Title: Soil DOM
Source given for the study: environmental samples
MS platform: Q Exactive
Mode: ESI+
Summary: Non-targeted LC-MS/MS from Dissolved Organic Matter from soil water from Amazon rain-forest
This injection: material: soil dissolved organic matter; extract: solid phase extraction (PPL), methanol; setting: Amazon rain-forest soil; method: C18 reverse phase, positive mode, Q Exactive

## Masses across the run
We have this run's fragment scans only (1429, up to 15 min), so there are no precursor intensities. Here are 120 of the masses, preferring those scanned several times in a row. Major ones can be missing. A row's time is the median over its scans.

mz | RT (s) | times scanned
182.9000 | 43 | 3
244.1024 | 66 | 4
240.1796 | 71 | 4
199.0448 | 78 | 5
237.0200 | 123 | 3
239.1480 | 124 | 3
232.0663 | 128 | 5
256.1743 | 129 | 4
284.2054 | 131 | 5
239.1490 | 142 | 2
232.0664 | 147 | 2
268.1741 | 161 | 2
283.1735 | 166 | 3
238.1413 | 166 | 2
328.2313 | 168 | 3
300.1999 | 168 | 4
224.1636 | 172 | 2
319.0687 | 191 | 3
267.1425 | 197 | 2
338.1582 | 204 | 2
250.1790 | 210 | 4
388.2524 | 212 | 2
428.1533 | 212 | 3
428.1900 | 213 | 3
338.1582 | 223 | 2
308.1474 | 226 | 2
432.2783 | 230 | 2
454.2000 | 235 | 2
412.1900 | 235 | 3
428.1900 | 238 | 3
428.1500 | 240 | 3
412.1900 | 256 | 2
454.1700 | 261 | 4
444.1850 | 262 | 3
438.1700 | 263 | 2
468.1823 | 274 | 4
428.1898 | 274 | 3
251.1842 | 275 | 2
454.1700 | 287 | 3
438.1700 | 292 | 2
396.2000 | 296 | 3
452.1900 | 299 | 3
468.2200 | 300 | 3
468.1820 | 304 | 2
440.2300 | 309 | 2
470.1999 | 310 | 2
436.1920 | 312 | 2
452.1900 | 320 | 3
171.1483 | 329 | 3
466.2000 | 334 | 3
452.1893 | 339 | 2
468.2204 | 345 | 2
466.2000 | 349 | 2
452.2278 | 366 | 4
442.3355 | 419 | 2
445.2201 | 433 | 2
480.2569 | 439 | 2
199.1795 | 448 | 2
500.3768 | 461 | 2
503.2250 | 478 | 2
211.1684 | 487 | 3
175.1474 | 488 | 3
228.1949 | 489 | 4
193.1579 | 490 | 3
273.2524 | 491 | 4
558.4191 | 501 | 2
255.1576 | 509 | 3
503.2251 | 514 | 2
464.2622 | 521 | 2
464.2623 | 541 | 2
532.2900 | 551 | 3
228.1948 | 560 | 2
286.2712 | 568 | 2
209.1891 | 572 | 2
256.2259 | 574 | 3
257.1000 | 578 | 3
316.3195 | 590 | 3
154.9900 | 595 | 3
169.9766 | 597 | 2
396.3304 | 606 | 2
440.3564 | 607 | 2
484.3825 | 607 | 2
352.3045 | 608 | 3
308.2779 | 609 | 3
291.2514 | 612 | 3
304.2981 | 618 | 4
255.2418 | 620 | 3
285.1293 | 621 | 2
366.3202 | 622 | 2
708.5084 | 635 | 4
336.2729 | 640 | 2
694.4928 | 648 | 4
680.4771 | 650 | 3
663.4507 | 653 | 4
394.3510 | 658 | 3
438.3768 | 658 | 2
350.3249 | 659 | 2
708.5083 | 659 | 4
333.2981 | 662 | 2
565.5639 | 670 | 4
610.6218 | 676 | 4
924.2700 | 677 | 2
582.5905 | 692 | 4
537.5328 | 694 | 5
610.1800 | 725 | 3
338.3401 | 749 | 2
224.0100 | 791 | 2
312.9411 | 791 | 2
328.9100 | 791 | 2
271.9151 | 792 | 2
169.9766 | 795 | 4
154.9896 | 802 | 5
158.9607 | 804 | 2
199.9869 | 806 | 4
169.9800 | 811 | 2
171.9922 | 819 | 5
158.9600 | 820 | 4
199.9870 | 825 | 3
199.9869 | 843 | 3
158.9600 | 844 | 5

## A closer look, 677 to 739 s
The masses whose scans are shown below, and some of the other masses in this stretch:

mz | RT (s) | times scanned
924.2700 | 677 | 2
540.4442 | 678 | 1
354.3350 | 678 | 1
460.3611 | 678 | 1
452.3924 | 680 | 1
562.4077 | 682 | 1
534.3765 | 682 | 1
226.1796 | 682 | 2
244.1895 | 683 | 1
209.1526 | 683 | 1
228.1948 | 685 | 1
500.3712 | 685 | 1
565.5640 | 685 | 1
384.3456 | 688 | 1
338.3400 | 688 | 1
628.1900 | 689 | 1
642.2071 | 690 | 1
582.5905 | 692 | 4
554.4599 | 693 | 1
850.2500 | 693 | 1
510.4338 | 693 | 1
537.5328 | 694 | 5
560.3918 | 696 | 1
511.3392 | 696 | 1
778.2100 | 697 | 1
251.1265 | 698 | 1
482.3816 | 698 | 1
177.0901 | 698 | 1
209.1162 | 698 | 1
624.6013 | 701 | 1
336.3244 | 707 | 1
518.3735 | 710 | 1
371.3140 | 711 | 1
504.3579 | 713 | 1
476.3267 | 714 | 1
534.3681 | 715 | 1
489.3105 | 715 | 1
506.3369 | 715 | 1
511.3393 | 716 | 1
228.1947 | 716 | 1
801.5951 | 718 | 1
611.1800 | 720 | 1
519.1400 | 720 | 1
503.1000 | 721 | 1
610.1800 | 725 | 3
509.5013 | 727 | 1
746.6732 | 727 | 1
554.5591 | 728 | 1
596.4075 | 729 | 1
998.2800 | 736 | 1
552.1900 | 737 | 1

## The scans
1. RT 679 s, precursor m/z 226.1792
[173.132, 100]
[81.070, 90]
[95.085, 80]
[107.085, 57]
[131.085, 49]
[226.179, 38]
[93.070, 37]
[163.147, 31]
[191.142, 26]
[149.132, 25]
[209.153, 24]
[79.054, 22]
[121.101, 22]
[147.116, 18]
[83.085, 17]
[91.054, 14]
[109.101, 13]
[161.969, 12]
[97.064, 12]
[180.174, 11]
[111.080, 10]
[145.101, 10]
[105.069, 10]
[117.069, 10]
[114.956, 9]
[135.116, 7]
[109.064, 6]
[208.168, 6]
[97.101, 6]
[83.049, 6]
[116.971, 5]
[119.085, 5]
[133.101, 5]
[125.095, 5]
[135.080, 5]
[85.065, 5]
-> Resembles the [M+H-H2O]+ spectrum of Brassylic acid (O=C(O)CCCCCCCCCCCC(=O)O, m/z 227.1642); the precursor differs by +HN -O. Ion formula C13H24NO2+. Reads as O replaced by NH (such as acid to amide). The scaffold is a hypothesis.
Peak formulas, by exact mass:
79.054 C6H7+ (loss of C7H17NO2)
81.070 C6H9+ (loss of C7H15NO2)
83.049 C5H7O+ (loss of C8H17NO)
83.085 C6H11+ (loss of C7H13NO2)
85.065 C5H9O+ (loss of C8H15NO)
91.054 C7H7+
93.070 C7H9+ (loss of C6H15NO2)
95.085 C7H11+ (loss of C6H13NO2)
97.064 C6H9O+ (loss of C7H15NO)
97.101 C7H13+ (loss of C6H11NO2)
105.069 C8H9+
107.085 C8H11+ (loss of C5H13NO2)
109.101 C8H13+ (loss of C5H11NO2)
111.080 C7H11O+ (loss of C6H13NO)
117.069 C9H9+
119.085 C9H11+
121.101 C9H13+ (loss of C4H11NO2)
125.095 C8H13O+ (loss of C5H11NO)
131.085 C10H11+
135.116 C10H15+ (loss of C3H9NO2)
145.101 C11H13+
147.116 C11H15+
149.132 C11H17+ (loss of C2H7NO2)
163.147 C12H19+ (loss of CH5NO2)
173.132 C13H17+ (loss of 2 H2O + NH3)
180.174 C12H22N+ (loss of CH2O2)
191.142 C13H19O+ (loss of H2O + NH3)
208.168 C13H22NO+ (loss of H2O)
209.153 C13H21O2+ (loss of NH3)
226.179 C13H24NO2+ (precursor)

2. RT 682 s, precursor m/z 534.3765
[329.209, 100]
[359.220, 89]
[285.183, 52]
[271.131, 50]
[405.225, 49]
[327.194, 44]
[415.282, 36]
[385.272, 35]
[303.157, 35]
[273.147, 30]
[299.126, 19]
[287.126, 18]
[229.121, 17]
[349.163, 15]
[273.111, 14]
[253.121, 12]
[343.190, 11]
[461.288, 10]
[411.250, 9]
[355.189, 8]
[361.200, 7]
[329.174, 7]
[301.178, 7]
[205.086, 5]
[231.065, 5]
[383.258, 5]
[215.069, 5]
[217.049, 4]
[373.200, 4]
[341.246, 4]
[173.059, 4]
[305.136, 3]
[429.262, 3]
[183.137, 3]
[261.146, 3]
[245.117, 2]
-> Ion C31H52NO6+, likely [M+NH4]+ of C31H48O6; structure open. Confidence 0.94.
Peak formulas, by exact mass:
205.086 C12H13O3+
215.069 C13H11O3+
217.049 C12H9O4+
229.121 C15H17O2+
231.065 C13H11O4+
253.121 C17H17O2+
271.131 C17H19O3+
273.111 C16H17O4+
273.147 C17H21O3+
285.183 C19H25O2+
287.126 C17H19O4+
301.178 C19H25O3+
303.157 C18H23O4+
329.209 C21H29O3+
349.163 C19H25O6+ (loss of C12H27N)
359.220 C22H31O4+ (loss of C9H21NO2)
361.200 C21H29O5+ (loss of C10H23NO)
385.272 C25H37O3+ (loss of C6H15NO3)
405.225 C23H33O6+ (loss of C8H19N)
415.282 C26H39O4+ (loss of C5H13NO2)
461.288 C27H41O6+ (loss of C4H11N)

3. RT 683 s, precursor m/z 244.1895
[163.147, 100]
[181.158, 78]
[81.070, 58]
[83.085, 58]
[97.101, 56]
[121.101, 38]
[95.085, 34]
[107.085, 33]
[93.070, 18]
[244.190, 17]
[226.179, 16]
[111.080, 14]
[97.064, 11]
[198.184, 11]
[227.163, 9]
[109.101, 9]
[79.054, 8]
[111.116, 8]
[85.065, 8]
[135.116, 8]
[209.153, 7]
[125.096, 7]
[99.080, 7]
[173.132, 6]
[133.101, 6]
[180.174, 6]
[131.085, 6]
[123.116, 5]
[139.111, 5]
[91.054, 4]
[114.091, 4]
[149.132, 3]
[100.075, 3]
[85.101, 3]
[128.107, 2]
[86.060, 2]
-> The ion is C13H26NO3+. Confidence 1.00.
Peak formulas, by exact mass:
79.054 C6H7+
81.070 C6H9+ (loss of C7H17NO3)
83.085 C6H11+ (loss of C7H15NO3)
85.065 C5H9O+ (loss of C8H17NO2)
91.054 C7H7+
93.070 C7H9+
95.085 C7H11+ (loss of C6H15NO3)
97.064 C6H9O+ (loss of C7H17NO2)
97.101 C7H13+ (loss of C6H13NO3)
99.080 C6H11O+ (loss of C7H15NO2)
107.085 C8H11+
109.101 C8H13+ (loss of C5H13NO3)
111.080 C7H11O+ (loss of C6H15NO2)
111.116 C8H15+ (loss of C5H11NO3)
114.091 C6H12NO+ (loss of C7H14O2)
121.101 C9H13+
123.116 C9H15+ (loss of C4H11NO3)
125.096 C8H13O+ (loss of C5H13NO2)
131.085 C10H11+
133.101 C10H13+
135.116 C10H15+
139.111 C9H15O+ (loss of C4H11NO2)
163.147 C12H19+
173.132 C13H17+
180.174 C12H22N+ (loss of CH2O2 + H2O)
181.158 C12H21O+ (loss of CH5NO2)
198.184 C12H24NO+ (loss of CH2O2)
209.153 C13H21O2+ (loss of H2O + NH3)
226.179 C13H24NO2+ (loss of H2O)
227.163 C13H23O3+ (loss of NH3)
244.190 C13H26NO3+ (precursor)

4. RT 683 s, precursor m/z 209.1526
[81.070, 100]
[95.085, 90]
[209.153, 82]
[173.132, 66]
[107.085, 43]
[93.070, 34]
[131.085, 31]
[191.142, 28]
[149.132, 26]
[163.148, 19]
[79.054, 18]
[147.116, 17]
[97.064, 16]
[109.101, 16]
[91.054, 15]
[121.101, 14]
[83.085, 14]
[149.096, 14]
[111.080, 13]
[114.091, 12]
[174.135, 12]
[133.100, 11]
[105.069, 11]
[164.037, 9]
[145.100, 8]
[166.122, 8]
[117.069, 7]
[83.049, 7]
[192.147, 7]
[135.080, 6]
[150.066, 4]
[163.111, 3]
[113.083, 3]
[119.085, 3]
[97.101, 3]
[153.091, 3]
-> The ion is C13H21O2+. Confidence 1.00.
Peak formulas, by exact mass:
79.054 C6H7+ (loss of C7H14O2)
81.070 C6H9+ (loss of C7H12O2)
83.049 C5H7O+ (loss of C8H14O)
83.085 C6H11+ (loss of C7H10O2)
91.054 C7H7+ (loss of C6H14O2)
93.070 C7H9+ (loss of C6H12O2)
95.085 C7H11+ (loss of C6H10O2)
97.064 C6H9O+ (loss of C7H12O)
105.069 C8H9+ (loss of C5H12O2)
107.085 C8H11+ (loss of C5H10O2)
109.101 C8H13+ (loss of C5H8O2)
111.080 C7H11O+ (loss of C6H10O)
121.101 C9H13+ (loss of C4H8O2)
131.085 C10H11+
133.100 C10H13+ (loss of C3H8O2)
135.080 C9H11O+ (loss of C4H10O)
145.100 C11H13+
147.116 C11H15+ (loss of C2H6O2)
149.096 C10H13O+ (loss of C3H8O)
149.132 C11H17+ (loss of C2H4O2)
163.148 C12H19+ (loss of CH2O2)
173.132 C13H17+ (loss of 2 H2O)
191.142 C13H19O+ (loss of H2O)
209.153 C13H21O2+ (precursor)

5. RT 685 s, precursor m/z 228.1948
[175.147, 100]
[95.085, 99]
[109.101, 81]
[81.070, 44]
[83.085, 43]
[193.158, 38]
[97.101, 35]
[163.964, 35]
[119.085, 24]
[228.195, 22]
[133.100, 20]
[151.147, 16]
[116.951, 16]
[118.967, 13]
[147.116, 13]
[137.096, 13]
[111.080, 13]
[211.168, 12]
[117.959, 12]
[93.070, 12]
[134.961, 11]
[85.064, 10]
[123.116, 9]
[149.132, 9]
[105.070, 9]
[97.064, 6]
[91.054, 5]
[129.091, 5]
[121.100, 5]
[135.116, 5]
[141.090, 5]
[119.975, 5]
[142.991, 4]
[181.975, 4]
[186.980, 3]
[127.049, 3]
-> The ion is C13H26NO2+. Confidence 1.00. Class: Fatty Acyls.
Peak formulas, by exact mass:
81.070 C6H9+ (loss of C7H17NO2)
83.085 C6H11+ (loss of C7H15NO2)
85.064 C5H9O+ (loss of C8H17NO)
91.054 C7H7+
93.070 C7H9+
95.085 C7H11+ (loss of C6H15NO2)
97.064 C6H9O+ (loss of C7H17NO)
97.101 C7H13+ (loss of C6H13NO2)
105.070 C8H9+
109.101 C8H13+ (loss of C5H13NO2)
111.080 C7H11O+ (loss of C6H15NO)
119.085 C9H11+
121.100 C9H13+
123.116 C9H15+ (loss of C4H11NO2)
129.091 C7H13O2+ (loss of C6H13N)
133.100 C10H13+
135.116 C10H15+
141.090 C8H13O2+ (loss of C5H13N)
147.116 C11H15+
149.132 C11H17+
151.147 C11H19+ (loss of C2H7NO2)
175.147 C13H19+ (loss of 2 H2O + NH3)
193.158 C13H21O+ (loss of H2O + NH3)
211.168 C13H23O2+ (loss of NH3)
228.195 C13H26NO2+ (precursor)

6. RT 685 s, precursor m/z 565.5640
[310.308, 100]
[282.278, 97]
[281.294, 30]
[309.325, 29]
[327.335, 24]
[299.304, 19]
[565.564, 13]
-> The ion is C36H73N2O2+. Confidence 1.00. Class: Fatty Acyls.
Peak formulas, by exact mass:
281.294 C18H37N2+
282.278 C18H36NO+
299.304 C18H39N2O+
309.325 C20H41N2+
310.308 C20H40NO+
327.335 C20H43N2O+
565.564 C36H73N2O2+ (precursor)

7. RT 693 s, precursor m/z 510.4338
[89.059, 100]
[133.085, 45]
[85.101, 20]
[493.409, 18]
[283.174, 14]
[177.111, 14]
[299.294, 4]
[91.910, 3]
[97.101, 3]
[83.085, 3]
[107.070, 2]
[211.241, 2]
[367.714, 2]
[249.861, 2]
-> Ion C27H60NO7+, likely [M+NH4]+ of C27H56O7; structure open. Confidence 0.98. Class: Organooxygen compounds.
Ranked candidates for C27H56O7 [M+NH4]+:
CCCCCCCCCCCCCCCOCCOCCOCCOCCOCCOCCO: 0.50
something else: 0.50
Peak formulas, by exact mass:
85.101 C6H13+
283.174 C12H27O7+
493.409 C27H57O7+ (loss of NH3)

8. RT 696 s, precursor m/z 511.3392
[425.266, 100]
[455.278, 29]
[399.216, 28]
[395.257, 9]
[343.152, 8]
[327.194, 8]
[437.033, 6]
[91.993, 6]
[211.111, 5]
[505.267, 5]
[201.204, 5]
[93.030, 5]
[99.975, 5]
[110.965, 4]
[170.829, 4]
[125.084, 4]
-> The ion is C32H47O5+. Confidence 0.96.
Peak formulas, by exact mass:
211.111 C15H15O+
327.194 C21H27O3+ (loss of C11H20O2)
343.152 C20H23O5+ (loss of C12H24)
395.257 C26H35O3+ (loss of C6H12O2)
399.216 C24H31O5+ (loss of C8H16)
425.266 C27H37O4+ (loss of C5H10O)
455.278 C28H39O5+ (loss of C4H8)

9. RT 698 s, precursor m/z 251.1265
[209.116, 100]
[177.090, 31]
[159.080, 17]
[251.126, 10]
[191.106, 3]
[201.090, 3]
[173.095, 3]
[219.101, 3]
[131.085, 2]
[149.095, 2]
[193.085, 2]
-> The ion is C14H19O4+. Confidence 1.00.
Peak formulas, by exact mass:
159.080 C11H11O+ (loss of C3H8O3)
177.090 C11H13O2+ (loss of C3H6O2)
209.116 C12H17O3+ (loss of C2H2O)
251.126 C14H19O4+ (precursor)

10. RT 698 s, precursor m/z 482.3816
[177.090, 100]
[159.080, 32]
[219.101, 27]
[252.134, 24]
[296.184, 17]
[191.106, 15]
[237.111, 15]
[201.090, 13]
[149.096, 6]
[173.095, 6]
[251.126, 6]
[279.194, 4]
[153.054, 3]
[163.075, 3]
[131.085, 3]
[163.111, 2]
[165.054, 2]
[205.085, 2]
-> Level 4: C28H52NO5+.
Peak formulas, by exact mass:
149.096 C10H13O+
159.080 C11H11O+
173.095 C12H13O+
177.090 C11H13O2+
191.106 C12H15O2+
201.090 C13H13O2+
219.101 C13H15O3+
237.111 C13H17O4+
251.126 C14H19O4+
252.134 C14H20O4+•
279.194 C17H27O3+
296.184 C16H26NO4+ (loss of C12H26O)

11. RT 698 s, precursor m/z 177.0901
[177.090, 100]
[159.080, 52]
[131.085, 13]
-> The ion is C11H13O2+. Confidence 1.00.
Peak formulas, by exact mass:
131.085 C10H11+ (loss of CH2O2)
159.080 C11H11O+ (loss of H2O)
177.090 C11H13O2+ (precursor)

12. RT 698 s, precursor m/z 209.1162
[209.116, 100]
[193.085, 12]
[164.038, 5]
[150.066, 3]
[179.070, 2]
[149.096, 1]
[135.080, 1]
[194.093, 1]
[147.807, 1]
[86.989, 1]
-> Ion C12H17O3+, likely [M+H]+ of C12H16O3; structure open. Confidence 0.95.
Ranked candidates for C12H16O3 [M+H]+:
alpha-Asarone, CC=Cc1cc(OC)c(OC)cc1OC: 0.29
gamma-Asarone, C=CCc1cc(OC)c(OC)cc1OC: 0.11
Isoelemicin, CC=Cc1cc(OC)c(OC)c(OC)c1: 0.07
something else: 0.53
Peak formulas, by exact mass:
135.080 C9H11O+ (loss of C3H6O2)
149.096 C10H13O+ (loss of C2H4O2)
179.070 C10H11O3+ (loss of C2H6)
193.085 C11H13O3+ (loss of CH4)
209.116 C12H17O3+ (precursor)

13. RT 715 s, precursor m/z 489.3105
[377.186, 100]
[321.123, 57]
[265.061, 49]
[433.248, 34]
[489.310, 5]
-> Ion C29H46O4P+, likely [M+H]+ of C29H45O4P; structure open. Confidence 0.95. Class: Organic phosphoric acids and derivatives.
Peak formulas, by exact mass:
265.061 C13H14O4P+
321.123 C17H22O4P+ (loss of C12H24)
377.186 C21H30O4P+ (loss of C8H16)
433.248 C25H38O4P+ (loss of C4H8)
489.310 C29H46O4P+ (precursor)

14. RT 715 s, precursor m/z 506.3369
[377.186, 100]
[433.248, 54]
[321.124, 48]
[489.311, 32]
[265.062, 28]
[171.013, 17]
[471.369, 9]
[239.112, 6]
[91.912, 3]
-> Appears at about the same time as scan 13, and together they fit one molecule, C29H45O4P, as [M+H]+ there and [M+NH4]+ here. Tentatively bis(2,4-ditert-butylphenyl) methyl phosphate, COP(=O)(Oc1ccc(C(C)(C)C)cc1C(C)(C)C)Oc1ccc(C(C)(C)C)cc1C(C)(C)C (C29H45O4P, [M+NH4]+). Confidence 0.64.
Ranked candidates for C29H45O4P [M+NH4]+:
bis(2,4-ditert-butylphenyl) methyl phosphate, COP(=O)(Oc1ccc(C(C)(C)C)cc1C(C)(C)C)Oc1ccc(C(C)(C)C)cc1C(C)(C)C: 0.64
something else: 0.36
Peak formulas, by exact mass:
265.062 C13H14O4P+
321.124 C17H22O4P+ (loss of C12H27N)
377.186 C21H30O4P+ (loss of C8H19N)
433.248 C25H38O4P+ (loss of C4H11N)
489.311 C29H46O4P+ (loss of NH3)

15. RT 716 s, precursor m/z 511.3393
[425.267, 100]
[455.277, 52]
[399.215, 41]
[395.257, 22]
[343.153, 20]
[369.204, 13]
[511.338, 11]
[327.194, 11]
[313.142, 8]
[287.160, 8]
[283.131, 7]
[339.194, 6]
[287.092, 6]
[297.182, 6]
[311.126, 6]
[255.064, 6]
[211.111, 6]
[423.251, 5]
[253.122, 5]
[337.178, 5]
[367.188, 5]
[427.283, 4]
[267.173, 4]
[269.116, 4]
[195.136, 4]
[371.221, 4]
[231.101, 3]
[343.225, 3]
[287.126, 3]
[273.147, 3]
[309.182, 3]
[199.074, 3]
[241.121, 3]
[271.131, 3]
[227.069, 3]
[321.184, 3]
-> The ion is C32H47O5+. Confidence 0.96.
Peak formulas, by exact mass:
211.111 C15H15O+
253.122 C17H17O2+
255.064 C15H11O4+
267.173 C19H23O+
283.131 C18H19O3+
311.126 C19H19O4+
313.142 C19H21O4+ (loss of C13H26O)
327.194 C21H27O3+ (loss of C11H20O2)
337.178 C22H25O3+ (loss of C10H22O2)
339.194 C22H27O3+ (loss of C10H20O2)
343.153 C20H23O5+ (loss of C12H24)
367.188 C23H27O4+ (loss of C9H20O)
369.204 C23H29O4+ (loss of C9H18O)
395.257 C26H35O3+ (loss of C6H12O2)
399.215 C24H31O5+ (loss of C8H16)
423.251 C27H35O4+ (loss of C5H12O)
425.267 C27H37O4+ (loss of C5H10O)
427.283 C27H39O4+ (loss of C5H8O)
455.277 C28H39O5+ (loss of C4H8)
511.338 C32H47O5+ (precursor)

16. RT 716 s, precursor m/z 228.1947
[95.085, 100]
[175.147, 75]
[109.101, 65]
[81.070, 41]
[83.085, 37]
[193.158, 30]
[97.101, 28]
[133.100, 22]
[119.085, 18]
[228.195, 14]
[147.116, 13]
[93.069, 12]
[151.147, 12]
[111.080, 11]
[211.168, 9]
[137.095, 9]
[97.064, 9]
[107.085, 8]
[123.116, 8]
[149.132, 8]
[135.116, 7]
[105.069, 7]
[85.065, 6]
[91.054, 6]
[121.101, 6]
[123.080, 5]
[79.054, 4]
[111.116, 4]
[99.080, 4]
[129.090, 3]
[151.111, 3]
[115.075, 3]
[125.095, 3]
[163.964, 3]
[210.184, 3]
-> The ion is C13H26NO2+. Confidence 1.00. Class: Fatty Acyls.
Peak formulas, by exact mass:
79.054 C6H7+
81.070 C6H9+ (loss of C7H17NO2)
83.085 C6H11+ (loss of C7H15NO2)
85.065 C5H9O+ (loss of C8H17NO)
91.054 C7H7+
93.069 C7H9+
95.085 C7H11+ (loss of C6H15NO2)
97.064 C6H9O+ (loss of C7H17NO)
97.101 C7H13+ (loss of C6H13NO2)
99.080 C6H11O+ (loss of C7H15NO)
105.069 C8H9+
107.085 C8H11+
109.101 C8H13+ (loss of C5H13NO2)
111.080 C7H11O+ (loss of C6H15NO)
111.116 C8H15+ (loss of C5H11NO2)
119.085 C9H11+
121.101 C9H13+
123.080 C8H11O+
123.116 C9H15+ (loss of C4H11NO2)
133.100 C10H13+
135.116 C10H15+
147.116 C11H15+
149.132 C11H17+
151.147 C11H19+ (loss of C2H7NO2)
175.147 C13H19+ (loss of 2 H2O + NH3)
193.158 C13H21O+ (loss of H2O + NH3)
211.168 C13H23O2+ (loss of NH3)
228.195 C13H26NO2+ (precursor)

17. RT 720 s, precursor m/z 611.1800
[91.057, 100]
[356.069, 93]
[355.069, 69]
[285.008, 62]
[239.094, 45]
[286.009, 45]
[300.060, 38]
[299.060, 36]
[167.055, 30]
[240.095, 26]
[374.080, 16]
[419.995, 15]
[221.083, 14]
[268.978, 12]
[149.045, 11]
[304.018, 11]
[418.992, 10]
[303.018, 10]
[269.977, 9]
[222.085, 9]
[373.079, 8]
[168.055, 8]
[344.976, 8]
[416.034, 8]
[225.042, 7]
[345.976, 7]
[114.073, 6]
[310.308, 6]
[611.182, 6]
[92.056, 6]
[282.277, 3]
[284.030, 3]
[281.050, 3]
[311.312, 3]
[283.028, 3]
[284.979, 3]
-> Reads as siloxane background ion. This scan alone may not settle the call. Confidence 0.92.

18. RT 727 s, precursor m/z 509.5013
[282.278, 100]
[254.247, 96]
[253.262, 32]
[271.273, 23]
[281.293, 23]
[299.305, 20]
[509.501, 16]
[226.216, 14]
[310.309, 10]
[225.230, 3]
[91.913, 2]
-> Ion C32H65N2O2+, likely [M+H]+ of C32H64N2O2; structure open. Confidence 0.94. Class: Fatty Acyls.
Ranked candidates for C32H64N2O2 [M+H]+:
N-[2-(tetradecanoylamino)ethyl]hexadecanamide, CCCCCCCCCCCCCCCC(=O)NCCNC(=O)CCCCCCCCCCCCC: 0.50
something else: 0.50
Peak formulas, by exact mass:
226.216 C14H28NO+
253.262 C16H33N2+
254.247 C16H32NO+
271.273 C16H35N2O+
281.293 C18H37N2+
282.278 C18H36NO+
299.305 C18H39N2O+
310.309 C20H40NO+ (loss of C12H25NO)
509.501 C32H65N2O2+ (precursor)

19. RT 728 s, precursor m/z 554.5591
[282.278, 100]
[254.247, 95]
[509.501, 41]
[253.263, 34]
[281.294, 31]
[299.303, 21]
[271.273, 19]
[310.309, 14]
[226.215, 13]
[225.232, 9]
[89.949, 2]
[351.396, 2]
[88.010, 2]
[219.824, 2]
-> Tentative composition C34H72N3O2+. Another ion of the same compound would help confirm this. Confidence 0.51.
Peak formulas, by exact mass:
225.232 C14H29N2+
226.215 C14H28NO+
253.263 C16H33N2+
254.247 C16H32NO+
271.273 C16H35N2O+
281.294 C18H37N2+
282.278 C18H36NO+
310.309 C20H40NO+
509.501 C32H65N2O2+ (loss of C2H7N)

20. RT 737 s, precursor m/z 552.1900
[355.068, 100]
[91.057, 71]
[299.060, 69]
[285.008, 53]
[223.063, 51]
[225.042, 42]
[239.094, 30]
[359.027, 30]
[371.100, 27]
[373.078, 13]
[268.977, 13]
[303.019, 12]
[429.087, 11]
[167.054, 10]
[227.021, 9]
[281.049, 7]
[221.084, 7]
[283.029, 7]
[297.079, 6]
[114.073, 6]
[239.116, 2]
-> Reads as siloxane background ion. Confidence 0.95.

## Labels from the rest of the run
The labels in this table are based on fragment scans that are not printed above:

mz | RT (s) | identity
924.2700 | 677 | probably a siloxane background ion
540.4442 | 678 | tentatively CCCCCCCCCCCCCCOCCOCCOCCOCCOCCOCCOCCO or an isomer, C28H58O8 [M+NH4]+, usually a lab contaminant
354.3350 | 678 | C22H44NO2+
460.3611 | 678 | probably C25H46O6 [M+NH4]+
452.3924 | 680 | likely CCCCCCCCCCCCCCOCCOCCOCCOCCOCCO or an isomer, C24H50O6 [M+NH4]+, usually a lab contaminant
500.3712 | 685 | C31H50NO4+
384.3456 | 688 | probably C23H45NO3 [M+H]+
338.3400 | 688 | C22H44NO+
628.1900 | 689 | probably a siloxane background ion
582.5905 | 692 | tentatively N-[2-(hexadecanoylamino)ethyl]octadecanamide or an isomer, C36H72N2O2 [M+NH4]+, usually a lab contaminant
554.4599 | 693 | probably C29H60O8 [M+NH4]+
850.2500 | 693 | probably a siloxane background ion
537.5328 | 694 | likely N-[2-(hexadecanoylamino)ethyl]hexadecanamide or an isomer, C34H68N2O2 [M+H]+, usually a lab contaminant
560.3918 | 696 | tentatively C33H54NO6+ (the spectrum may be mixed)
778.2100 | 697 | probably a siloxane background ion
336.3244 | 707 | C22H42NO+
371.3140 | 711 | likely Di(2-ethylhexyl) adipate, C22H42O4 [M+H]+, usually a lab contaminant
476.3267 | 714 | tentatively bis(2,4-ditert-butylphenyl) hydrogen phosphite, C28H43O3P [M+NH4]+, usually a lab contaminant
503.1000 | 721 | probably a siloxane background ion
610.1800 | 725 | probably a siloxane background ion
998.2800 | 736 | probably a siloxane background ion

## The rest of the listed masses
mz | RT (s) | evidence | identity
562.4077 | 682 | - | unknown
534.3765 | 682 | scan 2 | probably C31H48O6 [M+NH4]+
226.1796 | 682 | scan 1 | C13H24NO2+
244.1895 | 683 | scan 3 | C13H26NO3+
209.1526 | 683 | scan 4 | C13H21O2+
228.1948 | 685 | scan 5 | C13H26NO2+
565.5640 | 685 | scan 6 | C36H73N2O2+
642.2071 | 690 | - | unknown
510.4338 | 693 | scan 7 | probably C27H56O7 [M+NH4]+
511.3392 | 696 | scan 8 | C32H47O5+
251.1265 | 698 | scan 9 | C14H19O4+
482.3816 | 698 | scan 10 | C28H52NO5+
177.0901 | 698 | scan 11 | C11H13O2+
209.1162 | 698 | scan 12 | probably C12H16O3 [M+H]+
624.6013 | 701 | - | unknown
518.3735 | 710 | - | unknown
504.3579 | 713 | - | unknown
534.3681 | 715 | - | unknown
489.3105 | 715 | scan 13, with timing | probably [M+H]+ of the molecule that gives 506.3369 (tentatively bis(2,4-ditert-butylphenyl) methyl phosphate), usually a lab contaminant
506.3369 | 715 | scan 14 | tentatively bis(2,4-ditert-butylphenyl) methyl phosphate, C29H45O4P [M+NH4]+, usually a lab contaminant
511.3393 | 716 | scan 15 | C32H47O5+
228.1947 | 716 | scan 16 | C13H26NO2+
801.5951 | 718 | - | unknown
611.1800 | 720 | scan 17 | probably a siloxane background ion
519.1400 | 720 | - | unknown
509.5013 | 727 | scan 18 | probably C32H64N2O2 [M+H]+
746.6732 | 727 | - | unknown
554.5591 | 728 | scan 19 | tentatively C34H72N3O2+
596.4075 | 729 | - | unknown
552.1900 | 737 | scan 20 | probably a siloxane background ion

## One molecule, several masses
- At 715 s, 2 masses probably come from one molecule, tentatively bis(2,4-ditert-butylphenyl) methyl phosphate (C29H45O4P), usually a lab contaminant: 506.3369 [M+NH4]+ and 489.3105 [M+H]+.